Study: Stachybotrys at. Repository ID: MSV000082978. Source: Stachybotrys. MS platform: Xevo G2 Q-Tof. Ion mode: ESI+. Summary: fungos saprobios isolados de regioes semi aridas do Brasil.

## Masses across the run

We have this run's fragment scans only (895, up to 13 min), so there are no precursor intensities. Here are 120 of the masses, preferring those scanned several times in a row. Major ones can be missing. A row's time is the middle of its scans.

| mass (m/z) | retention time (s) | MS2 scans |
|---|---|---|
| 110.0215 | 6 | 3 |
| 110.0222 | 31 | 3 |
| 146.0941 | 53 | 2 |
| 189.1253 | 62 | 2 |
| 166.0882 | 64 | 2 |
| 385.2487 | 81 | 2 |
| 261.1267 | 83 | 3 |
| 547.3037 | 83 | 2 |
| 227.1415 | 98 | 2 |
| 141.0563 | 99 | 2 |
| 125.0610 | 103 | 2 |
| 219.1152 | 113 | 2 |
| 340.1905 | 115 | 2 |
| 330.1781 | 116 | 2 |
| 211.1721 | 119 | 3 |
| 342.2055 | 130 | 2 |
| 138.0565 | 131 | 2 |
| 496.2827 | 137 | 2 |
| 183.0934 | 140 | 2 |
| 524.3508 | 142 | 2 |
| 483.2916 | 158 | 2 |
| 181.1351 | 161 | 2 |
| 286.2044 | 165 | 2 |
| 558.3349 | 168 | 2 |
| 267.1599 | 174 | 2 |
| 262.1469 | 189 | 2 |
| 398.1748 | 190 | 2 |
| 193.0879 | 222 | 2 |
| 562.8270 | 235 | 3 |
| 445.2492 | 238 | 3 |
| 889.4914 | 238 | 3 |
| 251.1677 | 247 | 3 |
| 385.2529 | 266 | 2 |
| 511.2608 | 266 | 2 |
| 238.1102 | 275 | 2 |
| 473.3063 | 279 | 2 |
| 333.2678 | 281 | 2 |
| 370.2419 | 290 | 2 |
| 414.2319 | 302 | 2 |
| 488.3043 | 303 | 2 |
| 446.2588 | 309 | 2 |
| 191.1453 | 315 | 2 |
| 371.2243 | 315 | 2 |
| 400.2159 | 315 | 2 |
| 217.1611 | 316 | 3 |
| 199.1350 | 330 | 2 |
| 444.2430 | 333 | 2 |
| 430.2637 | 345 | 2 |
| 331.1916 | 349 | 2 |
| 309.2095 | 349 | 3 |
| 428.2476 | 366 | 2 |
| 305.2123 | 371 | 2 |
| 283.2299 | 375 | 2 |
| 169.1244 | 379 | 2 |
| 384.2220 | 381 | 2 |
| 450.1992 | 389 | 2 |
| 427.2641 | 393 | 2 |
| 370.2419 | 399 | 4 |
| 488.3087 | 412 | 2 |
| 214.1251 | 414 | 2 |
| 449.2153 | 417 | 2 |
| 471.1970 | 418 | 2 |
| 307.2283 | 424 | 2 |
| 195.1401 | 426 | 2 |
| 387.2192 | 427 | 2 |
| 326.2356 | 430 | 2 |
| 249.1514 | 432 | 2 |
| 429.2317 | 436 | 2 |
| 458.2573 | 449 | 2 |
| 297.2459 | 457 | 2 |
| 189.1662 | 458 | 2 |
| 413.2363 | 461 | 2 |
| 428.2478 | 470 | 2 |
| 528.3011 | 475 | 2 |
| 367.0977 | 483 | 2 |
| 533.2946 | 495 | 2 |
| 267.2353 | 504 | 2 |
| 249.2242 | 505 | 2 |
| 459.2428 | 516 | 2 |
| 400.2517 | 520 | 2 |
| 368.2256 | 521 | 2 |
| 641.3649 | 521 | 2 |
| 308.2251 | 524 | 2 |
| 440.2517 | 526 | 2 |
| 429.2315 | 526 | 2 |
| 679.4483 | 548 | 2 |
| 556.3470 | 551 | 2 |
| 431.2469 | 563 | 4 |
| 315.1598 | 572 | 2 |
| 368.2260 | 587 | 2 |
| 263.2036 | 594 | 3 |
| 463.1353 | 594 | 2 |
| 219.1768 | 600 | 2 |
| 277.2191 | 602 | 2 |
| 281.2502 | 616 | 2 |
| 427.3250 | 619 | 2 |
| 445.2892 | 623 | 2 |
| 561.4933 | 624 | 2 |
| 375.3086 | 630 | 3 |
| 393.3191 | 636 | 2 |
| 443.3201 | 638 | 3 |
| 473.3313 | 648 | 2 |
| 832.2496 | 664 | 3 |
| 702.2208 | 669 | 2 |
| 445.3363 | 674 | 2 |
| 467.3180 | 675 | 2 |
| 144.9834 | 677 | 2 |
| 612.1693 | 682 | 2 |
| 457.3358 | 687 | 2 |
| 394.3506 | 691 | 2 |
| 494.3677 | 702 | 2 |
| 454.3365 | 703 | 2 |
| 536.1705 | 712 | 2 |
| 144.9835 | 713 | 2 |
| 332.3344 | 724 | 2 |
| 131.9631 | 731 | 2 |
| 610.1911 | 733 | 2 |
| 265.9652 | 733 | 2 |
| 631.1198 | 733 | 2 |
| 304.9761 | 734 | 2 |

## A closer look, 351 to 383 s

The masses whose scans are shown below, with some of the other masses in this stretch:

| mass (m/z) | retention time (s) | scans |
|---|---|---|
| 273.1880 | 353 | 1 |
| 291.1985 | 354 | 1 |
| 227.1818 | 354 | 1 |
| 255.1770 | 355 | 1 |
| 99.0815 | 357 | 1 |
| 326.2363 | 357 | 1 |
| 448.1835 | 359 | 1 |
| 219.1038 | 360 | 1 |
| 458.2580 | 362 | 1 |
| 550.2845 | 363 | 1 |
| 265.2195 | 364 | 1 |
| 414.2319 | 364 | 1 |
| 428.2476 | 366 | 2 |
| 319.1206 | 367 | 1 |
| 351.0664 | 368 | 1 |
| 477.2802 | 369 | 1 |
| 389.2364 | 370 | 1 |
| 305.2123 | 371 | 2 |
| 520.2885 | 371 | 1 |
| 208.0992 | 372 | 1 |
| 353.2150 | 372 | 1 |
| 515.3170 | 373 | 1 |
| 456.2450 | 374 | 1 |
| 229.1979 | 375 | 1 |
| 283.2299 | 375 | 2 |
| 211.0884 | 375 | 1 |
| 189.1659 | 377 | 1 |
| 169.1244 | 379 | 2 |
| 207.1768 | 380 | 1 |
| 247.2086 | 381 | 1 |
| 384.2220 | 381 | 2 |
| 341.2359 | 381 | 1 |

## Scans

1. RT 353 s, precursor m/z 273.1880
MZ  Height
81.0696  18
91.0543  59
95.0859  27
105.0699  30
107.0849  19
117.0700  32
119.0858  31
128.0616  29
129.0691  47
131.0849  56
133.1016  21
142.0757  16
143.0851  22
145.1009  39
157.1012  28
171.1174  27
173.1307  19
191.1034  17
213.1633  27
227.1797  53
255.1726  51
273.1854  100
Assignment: The ion is C18H25O2+.
Assigned peaks:
- 81.0696 C6H9+
- 91.0543 C7H7+
- 95.0859 C7H11+
- 105.0699 C8H9+
- 107.0849 C8H11+
- 117.0700 C9H9+
- 119.0858 C9H11+
- 128.0616 C10H8+•
- 129.0691 C10H9+
- 131.0849 C10H11+
- 133.1016 C10H13+
- 143.0851 C11H11+
- 145.1009 C11H13+
- 157.1012 C12H13+
- 171.1174 C13H15+
- 213.1633 C16H21+ loss of C2H4O2
- 227.1797 C17H23+ loss of CH2O2
- 255.1726 C18H23O+ loss of H2O
- 273.1854 C18H25O2+ precursor

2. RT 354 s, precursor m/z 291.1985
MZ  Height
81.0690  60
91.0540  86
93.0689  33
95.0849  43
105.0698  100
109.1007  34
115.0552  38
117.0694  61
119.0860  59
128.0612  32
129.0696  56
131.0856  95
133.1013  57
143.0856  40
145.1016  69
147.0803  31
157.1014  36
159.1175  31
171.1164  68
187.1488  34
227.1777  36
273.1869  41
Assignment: The ion is C18H27O3+.
Assigned peaks:
- 81.0690 C6H9+
- 91.0540 C7H7+
- 93.0689 C7H9+
- 95.0849 C7H11+
- 105.0698 C8H9+
- 109.1007 C8H13+
- 117.0694 C9H9+
- 119.0860 C9H11+
- 128.0612 C10H8+•
- 129.0696 C10H9+
- 131.0856 C10H11+
- 133.1013 C10H13+
- 143.0856 C11H11+
- 145.1016 C11H13+
- 147.0803 C10H11O+
- 157.1014 C12H13+
- 159.1175 C12H15+
- 171.1164 C13H15+
- 187.1488 C14H19+
- 227.1777 C17H23+ loss of CH2O2 + H2O

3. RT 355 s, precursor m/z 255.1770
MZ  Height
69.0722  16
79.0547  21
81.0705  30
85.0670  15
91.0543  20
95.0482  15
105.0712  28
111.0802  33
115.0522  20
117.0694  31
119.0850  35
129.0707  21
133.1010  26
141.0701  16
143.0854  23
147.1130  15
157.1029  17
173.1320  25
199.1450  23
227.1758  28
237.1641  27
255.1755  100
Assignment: The ion is C18H23O+.
Assigned peaks:
- 79.0547 C6H7+
- 81.0705 C6H9+
- 91.0543 C7H7+
- 95.0482 C6H7O+
- 111.0802 C7H11O+
- 117.0694 C9H9+
- 119.0850 C9H11+
- 129.0707 C10H9+
- 133.1010 C10H13+
- 141.0701 C11H9+
- 143.0854 C11H11+
- 173.1320 C13H17+ loss of C5H6O
- 237.1641 C18H21+ loss of H2O
- 255.1755 C18H23O+ precursor

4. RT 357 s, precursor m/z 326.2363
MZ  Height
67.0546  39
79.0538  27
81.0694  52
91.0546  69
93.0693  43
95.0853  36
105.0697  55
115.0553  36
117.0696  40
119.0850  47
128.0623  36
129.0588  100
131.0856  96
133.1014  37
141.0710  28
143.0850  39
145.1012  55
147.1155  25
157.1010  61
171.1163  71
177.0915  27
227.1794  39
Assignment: Best ion formula, uncertain: C18H32NO4+.
Assigned peaks:
- 67.0546 C5H7+
- 79.0538 C6H7+
- 81.0694 C6H9+
- 91.0546 C7H7+
- 93.0693 C7H9+
- 95.0853 C7H11+
- 105.0697 C8H9+
- 117.0696 C9H9+
- 119.0850 C9H11+
- 128.0623 C10H8+•
- 131.0856 C10H11+
- 133.1014 C10H13+
- 143.0850 C11H11+
- 145.1012 C11H13+
- 147.1155 C11H15+
- 157.1010 C12H13+
- 171.1163 C13H15+
- 177.0915 C11H13O2+
- 227.1794 C17H23+

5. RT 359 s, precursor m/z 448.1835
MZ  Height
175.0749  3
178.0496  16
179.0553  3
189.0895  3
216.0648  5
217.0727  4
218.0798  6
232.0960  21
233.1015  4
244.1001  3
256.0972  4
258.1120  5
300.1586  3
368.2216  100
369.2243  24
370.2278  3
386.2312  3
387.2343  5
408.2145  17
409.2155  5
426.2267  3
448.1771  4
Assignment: Neutral losses: SO3 to 368.2216. Formula candidates: C23H30NO6S+ 0.11. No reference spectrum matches.

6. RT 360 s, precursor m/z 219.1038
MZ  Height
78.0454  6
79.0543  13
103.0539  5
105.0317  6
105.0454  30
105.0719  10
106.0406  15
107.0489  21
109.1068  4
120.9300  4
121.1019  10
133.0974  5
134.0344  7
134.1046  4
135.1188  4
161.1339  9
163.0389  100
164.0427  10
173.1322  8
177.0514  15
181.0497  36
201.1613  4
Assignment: The ion is C13H15O3+.
Assigned peaks:
- 79.0543 C6H7+
- 103.0539 C8H7+
- 106.0406 C7H6O+•
- 107.0489 C7H7O+
- 121.1019 C9H13+ loss of C4H2O3
- 163.0389 C9H7O3+ loss of C4H8

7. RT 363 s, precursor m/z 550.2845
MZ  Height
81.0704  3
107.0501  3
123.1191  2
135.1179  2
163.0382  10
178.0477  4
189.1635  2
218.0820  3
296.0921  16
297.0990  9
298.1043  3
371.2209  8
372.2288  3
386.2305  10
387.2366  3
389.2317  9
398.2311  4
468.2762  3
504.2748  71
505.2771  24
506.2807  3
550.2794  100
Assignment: Likely formula C32H39NO7 ([M+H]+, ion C32H40NO7+).
Chance of each structure for C32H39NO7 [M+H]+:
- SMTP-14, CC(C)=CCCC(C)=CCCC1(C)Oc2c(c(O)cc3c2CN(C(Cc2ccc(O)cc2)C(=O)O)C3=O)CC1O (0.20)
- CC1CCC2C(C)(C)C(O)C(O)CC2(C)C12Cc1c(O)cc3c(c1O2)CN(C(Cc1ccccc1)C(=O)O)C3=O (0.11)
- CC(C)=CCCC(C)=CCCC1(C)Oc2c(c(O)cc3c2CN(C(Cc2ccccc2O)C(=O)O)C3=O)CC1O (0.09)
- CC(C)=CCCC(C)=CCCC1(C)Oc2c(c(O)cc3c(O)n(C(Cc4ccc(O)cc4)C(=O)O)cc23)CC1O (0.03)
- something else (0.57)
Assigned peaks:
- 163.0382 C9H7O3+
- 296.0921 C17H14NO4+
- 297.0990 C17H15NO4+•
- 371.2209 C23H31O4+
- 386.2305 C23H32NO4+
- 389.2317 C23H33O5+
- 398.2311 C24H32NO4+
- 468.2762 C28H38NO5+ loss of C4H2O2
- 504.2748 C31H38NO5+ loss of CH2O2
- 550.2794 C32H40NO7+ precursor

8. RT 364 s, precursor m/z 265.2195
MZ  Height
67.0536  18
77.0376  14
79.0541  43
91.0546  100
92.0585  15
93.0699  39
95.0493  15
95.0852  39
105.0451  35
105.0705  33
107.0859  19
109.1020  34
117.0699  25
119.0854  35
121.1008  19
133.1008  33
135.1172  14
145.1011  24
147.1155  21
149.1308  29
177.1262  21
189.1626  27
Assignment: The ion is C17H29O2+.
Assigned peaks:
- 67.0536 C5H7+
- 77.0376 C6H5+
- 79.0541 C6H7+
- 91.0546 C7H7+
- 93.0699 C7H9+
- 95.0493 C6H7O+
- 95.0852 C7H11+
- 105.0705 C8H9+
- 107.0859 C8H11+
- 109.1020 C8H13+
- 117.0699 C9H9+
- 119.0854 C9H11+
- 121.1008 C9H13+
- 133.1008 C10H13+
- 135.1172 C10H15+
- 145.1011 C11H13+
- 147.1155 C11H15+
- 177.1262 C12H17O+ loss of C5H12O
- 189.1626 C14H21+ loss of C3H8O2

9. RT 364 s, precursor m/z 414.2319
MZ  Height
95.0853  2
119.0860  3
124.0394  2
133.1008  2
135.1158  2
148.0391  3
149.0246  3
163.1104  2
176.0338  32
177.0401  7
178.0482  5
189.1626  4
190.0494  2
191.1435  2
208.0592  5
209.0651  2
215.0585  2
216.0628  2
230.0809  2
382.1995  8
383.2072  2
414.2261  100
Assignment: Likely formula C24H31NO5 ([M+H]+, ion C24H32NO5+). Class: Isoindoles and derivatives.
Assigned peaks:
- 95.0853 C7H11+
- 119.0860 C9H11+
- 124.0394 C6H6NO2+
- 133.1008 C10H13+
- 135.1158 C10H15+
- 148.0391 C8H6NO2+
- 163.1104 C11H15O+
- 176.0338 C9H6NO3+
- 189.1626 C14H21+
- 190.0494 C10H8NO3+
- 191.1435 C13H19O+
- 208.0592 C10H10NO4+
- 230.0809 C13H12NO3+
- 382.1995 C23H28NO4+ loss of CH4O
- 414.2261 C24H32NO5+ precursor

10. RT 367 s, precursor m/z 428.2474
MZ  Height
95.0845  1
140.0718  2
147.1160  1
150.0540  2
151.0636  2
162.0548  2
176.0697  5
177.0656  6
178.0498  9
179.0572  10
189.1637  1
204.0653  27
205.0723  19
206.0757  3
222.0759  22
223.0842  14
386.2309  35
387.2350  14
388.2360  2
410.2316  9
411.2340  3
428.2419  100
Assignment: Likely formula C25H33NO5 ([M+H]+, ion C25H34NO5+). Class: Isoindoles and derivatives.
Assigned peaks:
- 150.0540 C8H8NO2+
- 162.0548 C9H8NO2+
- 176.0697 C10H10NO2+
- 178.0498 C9H8NO3+
- 179.0572 C9H9NO3+•
- 204.0653 C11H10NO3+
- 205.0723 C11H11NO3+•
- 222.0759 C11H12NO4+
- 223.0842 C11H13NO4+•
- 386.2309 C23H32NO4+ loss of C2H2O
- 410.2316 C25H32NO4+ loss of H2O
- 428.2419 C25H34NO5+ precursor

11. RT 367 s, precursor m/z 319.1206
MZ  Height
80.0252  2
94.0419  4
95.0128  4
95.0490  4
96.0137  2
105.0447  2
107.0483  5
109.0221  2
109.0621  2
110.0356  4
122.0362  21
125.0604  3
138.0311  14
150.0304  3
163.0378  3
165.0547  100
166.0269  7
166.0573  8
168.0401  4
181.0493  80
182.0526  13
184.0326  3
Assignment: C17H18O6, [M+H]+: Dechlorogriseofulvin or an isomer (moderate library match). COC1=CC(=O)CC(C)C12Oc1cc(OC)cc(OC)c1C2=O. Compound class: Benzofurans.
Assigned peaks:
- 95.0128 C5H3O2+
- 95.0490 C6H7O+
- 107.0483 C7H7O+
- 122.0362 C7H6O2+•
- 125.0604 C7H9O2+
- 138.0311 C7H6O3+•
- 165.0547 C9H9O3+
- 181.0493 C9H9O4+

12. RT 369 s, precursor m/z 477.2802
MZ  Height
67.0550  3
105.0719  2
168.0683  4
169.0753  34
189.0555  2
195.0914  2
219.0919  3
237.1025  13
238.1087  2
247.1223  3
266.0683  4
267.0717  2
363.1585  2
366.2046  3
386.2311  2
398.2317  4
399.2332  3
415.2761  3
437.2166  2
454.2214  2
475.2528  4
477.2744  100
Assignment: By mass alone: 67.0550 C5H7+. Formula candidates: C29H37N2O4+ 0.36. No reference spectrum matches.

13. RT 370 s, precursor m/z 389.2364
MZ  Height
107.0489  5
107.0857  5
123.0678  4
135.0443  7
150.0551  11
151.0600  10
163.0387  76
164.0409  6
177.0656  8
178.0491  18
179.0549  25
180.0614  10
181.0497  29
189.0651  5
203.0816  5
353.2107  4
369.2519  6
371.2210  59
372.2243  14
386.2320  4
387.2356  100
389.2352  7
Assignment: The ion is C23H33O5+.

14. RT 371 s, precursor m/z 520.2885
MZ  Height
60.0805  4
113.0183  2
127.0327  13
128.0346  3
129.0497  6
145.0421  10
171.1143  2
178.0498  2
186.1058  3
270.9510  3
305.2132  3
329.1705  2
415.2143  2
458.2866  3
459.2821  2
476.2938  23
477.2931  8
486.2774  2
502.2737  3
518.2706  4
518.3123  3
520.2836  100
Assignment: Neutral losses: H2O to 502.2737, CO2 to 476.2938. By mass alone: 60.0805 C3H10N+. No confident formula. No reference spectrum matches.

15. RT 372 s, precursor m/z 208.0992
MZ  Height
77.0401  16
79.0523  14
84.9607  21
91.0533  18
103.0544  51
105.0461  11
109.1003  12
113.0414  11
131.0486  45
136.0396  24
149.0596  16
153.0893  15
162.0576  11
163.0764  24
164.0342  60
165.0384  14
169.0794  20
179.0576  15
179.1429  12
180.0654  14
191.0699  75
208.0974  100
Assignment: The ion is C11H14NO3+.
Assigned peaks:
- 91.0533 C7H7+
- 103.0544 C8H7+
- 109.1003 C8H13+ loss of C3HNO3
- 131.0486 C9H7O+ loss of C2H7NO2
- 136.0396 C7H6NO2+ loss of C4H8O
- 149.0596 C9H9O2+ loss of C2H5NO
- 164.0342 C8H6NO3+ loss of C3H8
- 179.0576 C9H9NO3+•
- 180.0654 C9H10NO3+ loss of C2H4
- 191.0699 C11H11O3+ loss of NH3
- 208.0974 C11H14NO3+ precursor

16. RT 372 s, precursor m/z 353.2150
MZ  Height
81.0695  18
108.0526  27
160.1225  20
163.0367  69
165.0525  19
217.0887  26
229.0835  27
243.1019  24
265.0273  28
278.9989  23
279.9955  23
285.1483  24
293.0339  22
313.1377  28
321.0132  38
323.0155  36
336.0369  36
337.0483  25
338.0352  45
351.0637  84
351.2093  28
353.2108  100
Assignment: Best ion formula, uncertain: C23H29O3+. Much of the strong signal is not assigned to this ion.

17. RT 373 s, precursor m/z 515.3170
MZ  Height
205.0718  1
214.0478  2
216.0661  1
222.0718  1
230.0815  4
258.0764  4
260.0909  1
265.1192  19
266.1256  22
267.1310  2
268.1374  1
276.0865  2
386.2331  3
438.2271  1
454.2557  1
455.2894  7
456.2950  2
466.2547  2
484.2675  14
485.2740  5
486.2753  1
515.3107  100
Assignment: Neutral losses: CH5N to 484.2675, C2H4O2 to 455.2894. No confident formula. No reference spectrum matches.

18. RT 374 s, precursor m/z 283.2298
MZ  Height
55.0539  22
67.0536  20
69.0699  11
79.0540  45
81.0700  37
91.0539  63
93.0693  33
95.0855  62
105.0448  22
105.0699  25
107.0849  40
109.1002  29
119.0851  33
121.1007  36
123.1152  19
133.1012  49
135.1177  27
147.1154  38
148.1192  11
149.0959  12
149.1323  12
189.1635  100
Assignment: The ion is C17H31O3+.
Assigned peaks:
- 55.0539 C4H7+
- 67.0536 C5H7+
- 69.0699 C5H9+
- 79.0540 C6H7+
- 81.0700 C6H9+
- 91.0539 C7H7+
- 93.0693 C7H9+
- 95.0855 C7H11+
- 105.0699 C8H9+
- 107.0849 C8H11+
- 109.1002 C8H13+
- 119.0851 C9H11+
- 121.1007 C9H13+
- 133.1012 C10H13+
- 147.1154 C11H15+
- 149.0959 C10H13O+
- 149.1323 C11H17+
- 189.1635 C14H21+

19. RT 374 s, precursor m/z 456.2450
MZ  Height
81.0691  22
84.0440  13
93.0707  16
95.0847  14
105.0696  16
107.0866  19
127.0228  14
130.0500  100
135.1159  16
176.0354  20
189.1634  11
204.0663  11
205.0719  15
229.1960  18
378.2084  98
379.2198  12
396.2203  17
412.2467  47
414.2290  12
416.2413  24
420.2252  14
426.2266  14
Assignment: Best ion formula, uncertain: C23H38NO6S+.
Assigned peaks:
- 81.0691 C6H9+
- 84.0440 C4H6NO+
- 93.0707 C7H9+
- 95.0847 C7H11+
- 105.0696 C8H9+
- 130.0500 C5H8NO3+
- 135.1159 C10H15+
- 189.1634 C14H21+
- 204.0663 C11H10NO3+
- 205.0719 C11H11NO3+•
- 229.1960 C17H25+
- 378.2084 C21H32NO3S+ loss of C2H6O3
- 396.2203 C21H34NO4S+ loss of C2H4O2
- 414.2290 C21H36NO5S+ loss of C2H2O

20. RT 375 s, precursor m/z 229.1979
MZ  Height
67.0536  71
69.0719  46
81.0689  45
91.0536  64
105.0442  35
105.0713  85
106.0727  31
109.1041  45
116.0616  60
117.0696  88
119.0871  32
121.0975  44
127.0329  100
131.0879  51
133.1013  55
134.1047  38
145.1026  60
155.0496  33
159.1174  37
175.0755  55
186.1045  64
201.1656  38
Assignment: Best ion formula, uncertain: C17H25+. This spectrum alone may not be enough to confirm it. Much of the strong signal is not assigned to this ion.

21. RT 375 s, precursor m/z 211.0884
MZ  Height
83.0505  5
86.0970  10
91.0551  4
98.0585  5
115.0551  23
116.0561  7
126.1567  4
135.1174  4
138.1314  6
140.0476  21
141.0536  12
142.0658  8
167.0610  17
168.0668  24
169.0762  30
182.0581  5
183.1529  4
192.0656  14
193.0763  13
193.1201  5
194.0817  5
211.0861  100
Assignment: The ion is C13H11N2O+. This scan alone may not settle the call.

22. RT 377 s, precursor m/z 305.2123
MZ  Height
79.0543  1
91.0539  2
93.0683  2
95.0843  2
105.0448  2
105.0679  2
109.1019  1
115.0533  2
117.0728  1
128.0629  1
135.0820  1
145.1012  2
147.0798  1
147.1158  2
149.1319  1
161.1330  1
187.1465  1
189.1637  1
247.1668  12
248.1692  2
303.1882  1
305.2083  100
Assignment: Best ion formula, uncertain: C19H29O3+. This scan alone may not settle the call.

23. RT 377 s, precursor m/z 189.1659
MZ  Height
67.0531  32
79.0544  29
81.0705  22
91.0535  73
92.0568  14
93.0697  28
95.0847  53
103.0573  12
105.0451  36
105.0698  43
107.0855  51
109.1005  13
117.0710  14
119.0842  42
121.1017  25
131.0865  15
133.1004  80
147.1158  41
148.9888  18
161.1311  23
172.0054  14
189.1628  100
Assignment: The ion is C14H21+.
Assigned peaks:
- 67.0531 C5H7+
- 79.0544 C6H7+
- 81.0705 C6H9+
- 91.0535 C7H7+ loss of C7H14
- 93.0697 C7H9+ loss of C7H12
- 95.0847 C7H11+ loss of C7H10
- 105.0698 C8H9+ loss of C6H12
- 107.0855 C8H11+ loss of C6H10
- 109.1005 C8H13+ loss of C6H8
- 119.0842 C9H11+ loss of C5H10
- 121.1017 C9H13+ loss of C5H8
- 133.1004 C10H13+ loss of C4H8
- 147.1158 C11H15+ loss of C3H6
- 161.1311 C12H17+ loss of C2H4
- 189.1628 C14H21+ precursor

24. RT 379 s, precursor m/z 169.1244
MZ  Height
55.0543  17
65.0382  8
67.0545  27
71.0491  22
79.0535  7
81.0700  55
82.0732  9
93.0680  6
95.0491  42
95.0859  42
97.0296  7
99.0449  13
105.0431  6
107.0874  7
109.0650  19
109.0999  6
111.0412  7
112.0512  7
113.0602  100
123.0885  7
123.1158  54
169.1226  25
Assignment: The ion is C10H17O2+.
Assigned peaks:
- 55.0543 C4H7+
- 65.0382 C5H5+
- 67.0545 C5H7+
- 71.0491 C4H7O+ loss of C6H10O
- 79.0535 C6H7+ loss of C4H10O2
- 81.0700 C6H9+ loss of C4H8O2
- 95.0491 C6H7O+ loss of C4H10O
- 95.0859 C7H11+ loss of C3H6O2
- 99.0449 C5H7O2+ loss of C5H10
- 109.0650 C7H9O+ loss of C3H8O
- 109.0999 C8H13+ loss of C2H4O2
- 113.0602 C6H9O2+ loss of C4H8
- 123.1158 C9H15+ loss of CH2O2
- 169.1226 C10H17O2+ precursor

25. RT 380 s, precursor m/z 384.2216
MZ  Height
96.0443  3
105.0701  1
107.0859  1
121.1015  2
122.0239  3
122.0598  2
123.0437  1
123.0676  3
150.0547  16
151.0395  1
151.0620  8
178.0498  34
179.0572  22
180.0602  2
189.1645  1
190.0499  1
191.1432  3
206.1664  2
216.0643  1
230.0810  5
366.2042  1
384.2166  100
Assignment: Tentatively Chartarlactam E, CC1CCC2C(C)(C)C(=O)CCC2(C)C12Cc1c(O)cc3c(c1O2)CNC3=O or a related isomer (C23H29NO4, [M+H]+). Class: Isoindoles and derivatives.
Chance of each structure for C23H29NO4 [M+H]+:
- Chartarlactam E, CC1CCC2C(C)(C)C(=O)CCC2(C)C12Cc1c(O)cc3c(c1O2)CNC3=O (0.14)
- CC1CCC2C(C)(C)C(=O)CCC23Oc2c(cc(O)c4c2CNC4=O)CC13C (0.08)
- CC1CCC2C(C)(C)C3OC3CC23Oc2c(c(O)cc4c2CNC4=O)CC13C (0.06)
- something else (0.72)
Assigned peaks:
- 96.0443 C5H6NO+
- 121.1015 C9H13+
- 122.0239 C6H4NO2+
- 122.0598 C7H8NO+
- 123.0437 C7H7O2+
- 150.0547 C8H8NO2+
- 151.0620 C8H9NO2+•
- 178.0498 C9H8NO3+
- 179.0572 C9H9NO3+•
- 191.1432 C13H19O+
- 230.0810 C13H12NO3+
- 366.2042 C23H28NO3+ loss of H2O
- 384.2166 C23H30NO4+ precursor

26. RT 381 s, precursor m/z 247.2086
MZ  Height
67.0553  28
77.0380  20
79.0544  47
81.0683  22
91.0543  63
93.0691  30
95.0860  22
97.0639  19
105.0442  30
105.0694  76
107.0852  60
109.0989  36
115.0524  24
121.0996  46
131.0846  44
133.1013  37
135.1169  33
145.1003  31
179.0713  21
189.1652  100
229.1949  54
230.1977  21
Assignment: The ion is C17H27O+.
Assigned peaks:
- 77.0380 C6H5+
- 79.0544 C6H7+
- 91.0543 C7H7+
- 93.0691 C7H9+
- 95.0860 C7H11+
- 97.0639 C6H9O+
- 105.0694 C8H9+
- 107.0852 C8H11+
- 131.0846 C10H11+
- 133.1013 C10H13+
- 135.1169 C10H15+
- 145.1003 C11H13+
- 229.1949 C17H25+ loss of H2O

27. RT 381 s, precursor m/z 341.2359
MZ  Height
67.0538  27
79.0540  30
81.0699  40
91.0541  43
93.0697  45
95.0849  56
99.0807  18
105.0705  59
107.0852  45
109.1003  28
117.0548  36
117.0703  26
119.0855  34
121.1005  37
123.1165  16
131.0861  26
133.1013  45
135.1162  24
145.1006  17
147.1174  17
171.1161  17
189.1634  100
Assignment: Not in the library, but it fragments like Oxandrolone (CC12COC(=O)CC1CCC1C2CCC2(C)C1CCC2(C)O) offset by +34.0055 = +H2O2. Ion C19H33O5+, neutral C19H32O5. Treat the relationship as a lead only.
Assigned peaks:
- 67.0538 C5H7+
- 79.0540 C6H7+
- 81.0699 C6H9+
- 91.0541 C7H7+
- 93.0697 C7H9+
- 95.0849 C7H11+
- 105.0705 C8H9+
- 107.0852 C8H11+
- 109.1003 C8H13+
- 117.0703 C9H9+
- 119.0855 C9H11+
- 121.1005 C9H13+
- 123.1165 C9H15+
- 131.0861 C10H11+
- 133.1013 C10H13+
- 135.1162 C10H15+
- 145.1006 C11H13+
- 147.1174 C11H15+
- 171.1161 C13H15+
- 189.1634 C14H21+

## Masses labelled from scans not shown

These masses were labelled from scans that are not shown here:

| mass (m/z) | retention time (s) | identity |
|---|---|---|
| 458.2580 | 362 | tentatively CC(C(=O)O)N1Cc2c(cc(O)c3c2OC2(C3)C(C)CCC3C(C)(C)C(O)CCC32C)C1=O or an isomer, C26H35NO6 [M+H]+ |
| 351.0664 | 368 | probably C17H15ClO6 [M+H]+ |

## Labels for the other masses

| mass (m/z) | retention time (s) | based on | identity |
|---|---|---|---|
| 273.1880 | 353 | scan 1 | C18H25O2+ |
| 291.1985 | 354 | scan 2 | C18H27O3+ |
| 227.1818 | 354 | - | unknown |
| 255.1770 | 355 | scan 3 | C18H23O+ |
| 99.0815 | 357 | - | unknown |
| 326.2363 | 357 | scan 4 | tentatively C18H32NO4+ |
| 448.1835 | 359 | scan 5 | unknown |
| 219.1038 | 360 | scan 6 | C13H15O3+ |
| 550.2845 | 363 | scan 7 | probably C32H39NO7 [M+H]+ |
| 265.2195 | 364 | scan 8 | C17H29O2+ |
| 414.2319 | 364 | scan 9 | probably C24H31NO5 [M+H]+ |
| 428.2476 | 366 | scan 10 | probably C25H33NO5 [M+H]+ |
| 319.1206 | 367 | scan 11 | tentatively Dechlorogriseofulvin or an isomer, C17H18O6 [M+H]+ |
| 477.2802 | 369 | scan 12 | unknown |
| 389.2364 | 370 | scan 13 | probably C23H33O5+ |
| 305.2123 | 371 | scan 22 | tentatively C19H29O3+ |
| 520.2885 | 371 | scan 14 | unknown |
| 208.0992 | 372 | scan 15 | C11H14NO3+ |
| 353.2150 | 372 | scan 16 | tentatively C23H29O3+ (the spectrum may be mixed) |
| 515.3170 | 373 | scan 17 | unknown |
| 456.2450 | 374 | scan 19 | tentatively C23H38NO6S+ |
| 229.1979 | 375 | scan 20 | tentatively C17H25+ (the spectrum may be mixed) |
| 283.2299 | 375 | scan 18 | C17H31O3+ |
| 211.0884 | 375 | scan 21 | probably C13H11N2O+ |
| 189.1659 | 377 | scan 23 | C14H21+ |
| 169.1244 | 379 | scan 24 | C10H17O2+ |
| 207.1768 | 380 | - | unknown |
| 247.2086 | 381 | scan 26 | C17H27O+ |
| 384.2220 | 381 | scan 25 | tentatively Chartarlactam E or an isomer, C23H29NO4 [M+H]+ |
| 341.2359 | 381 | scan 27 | C19H33O5+ |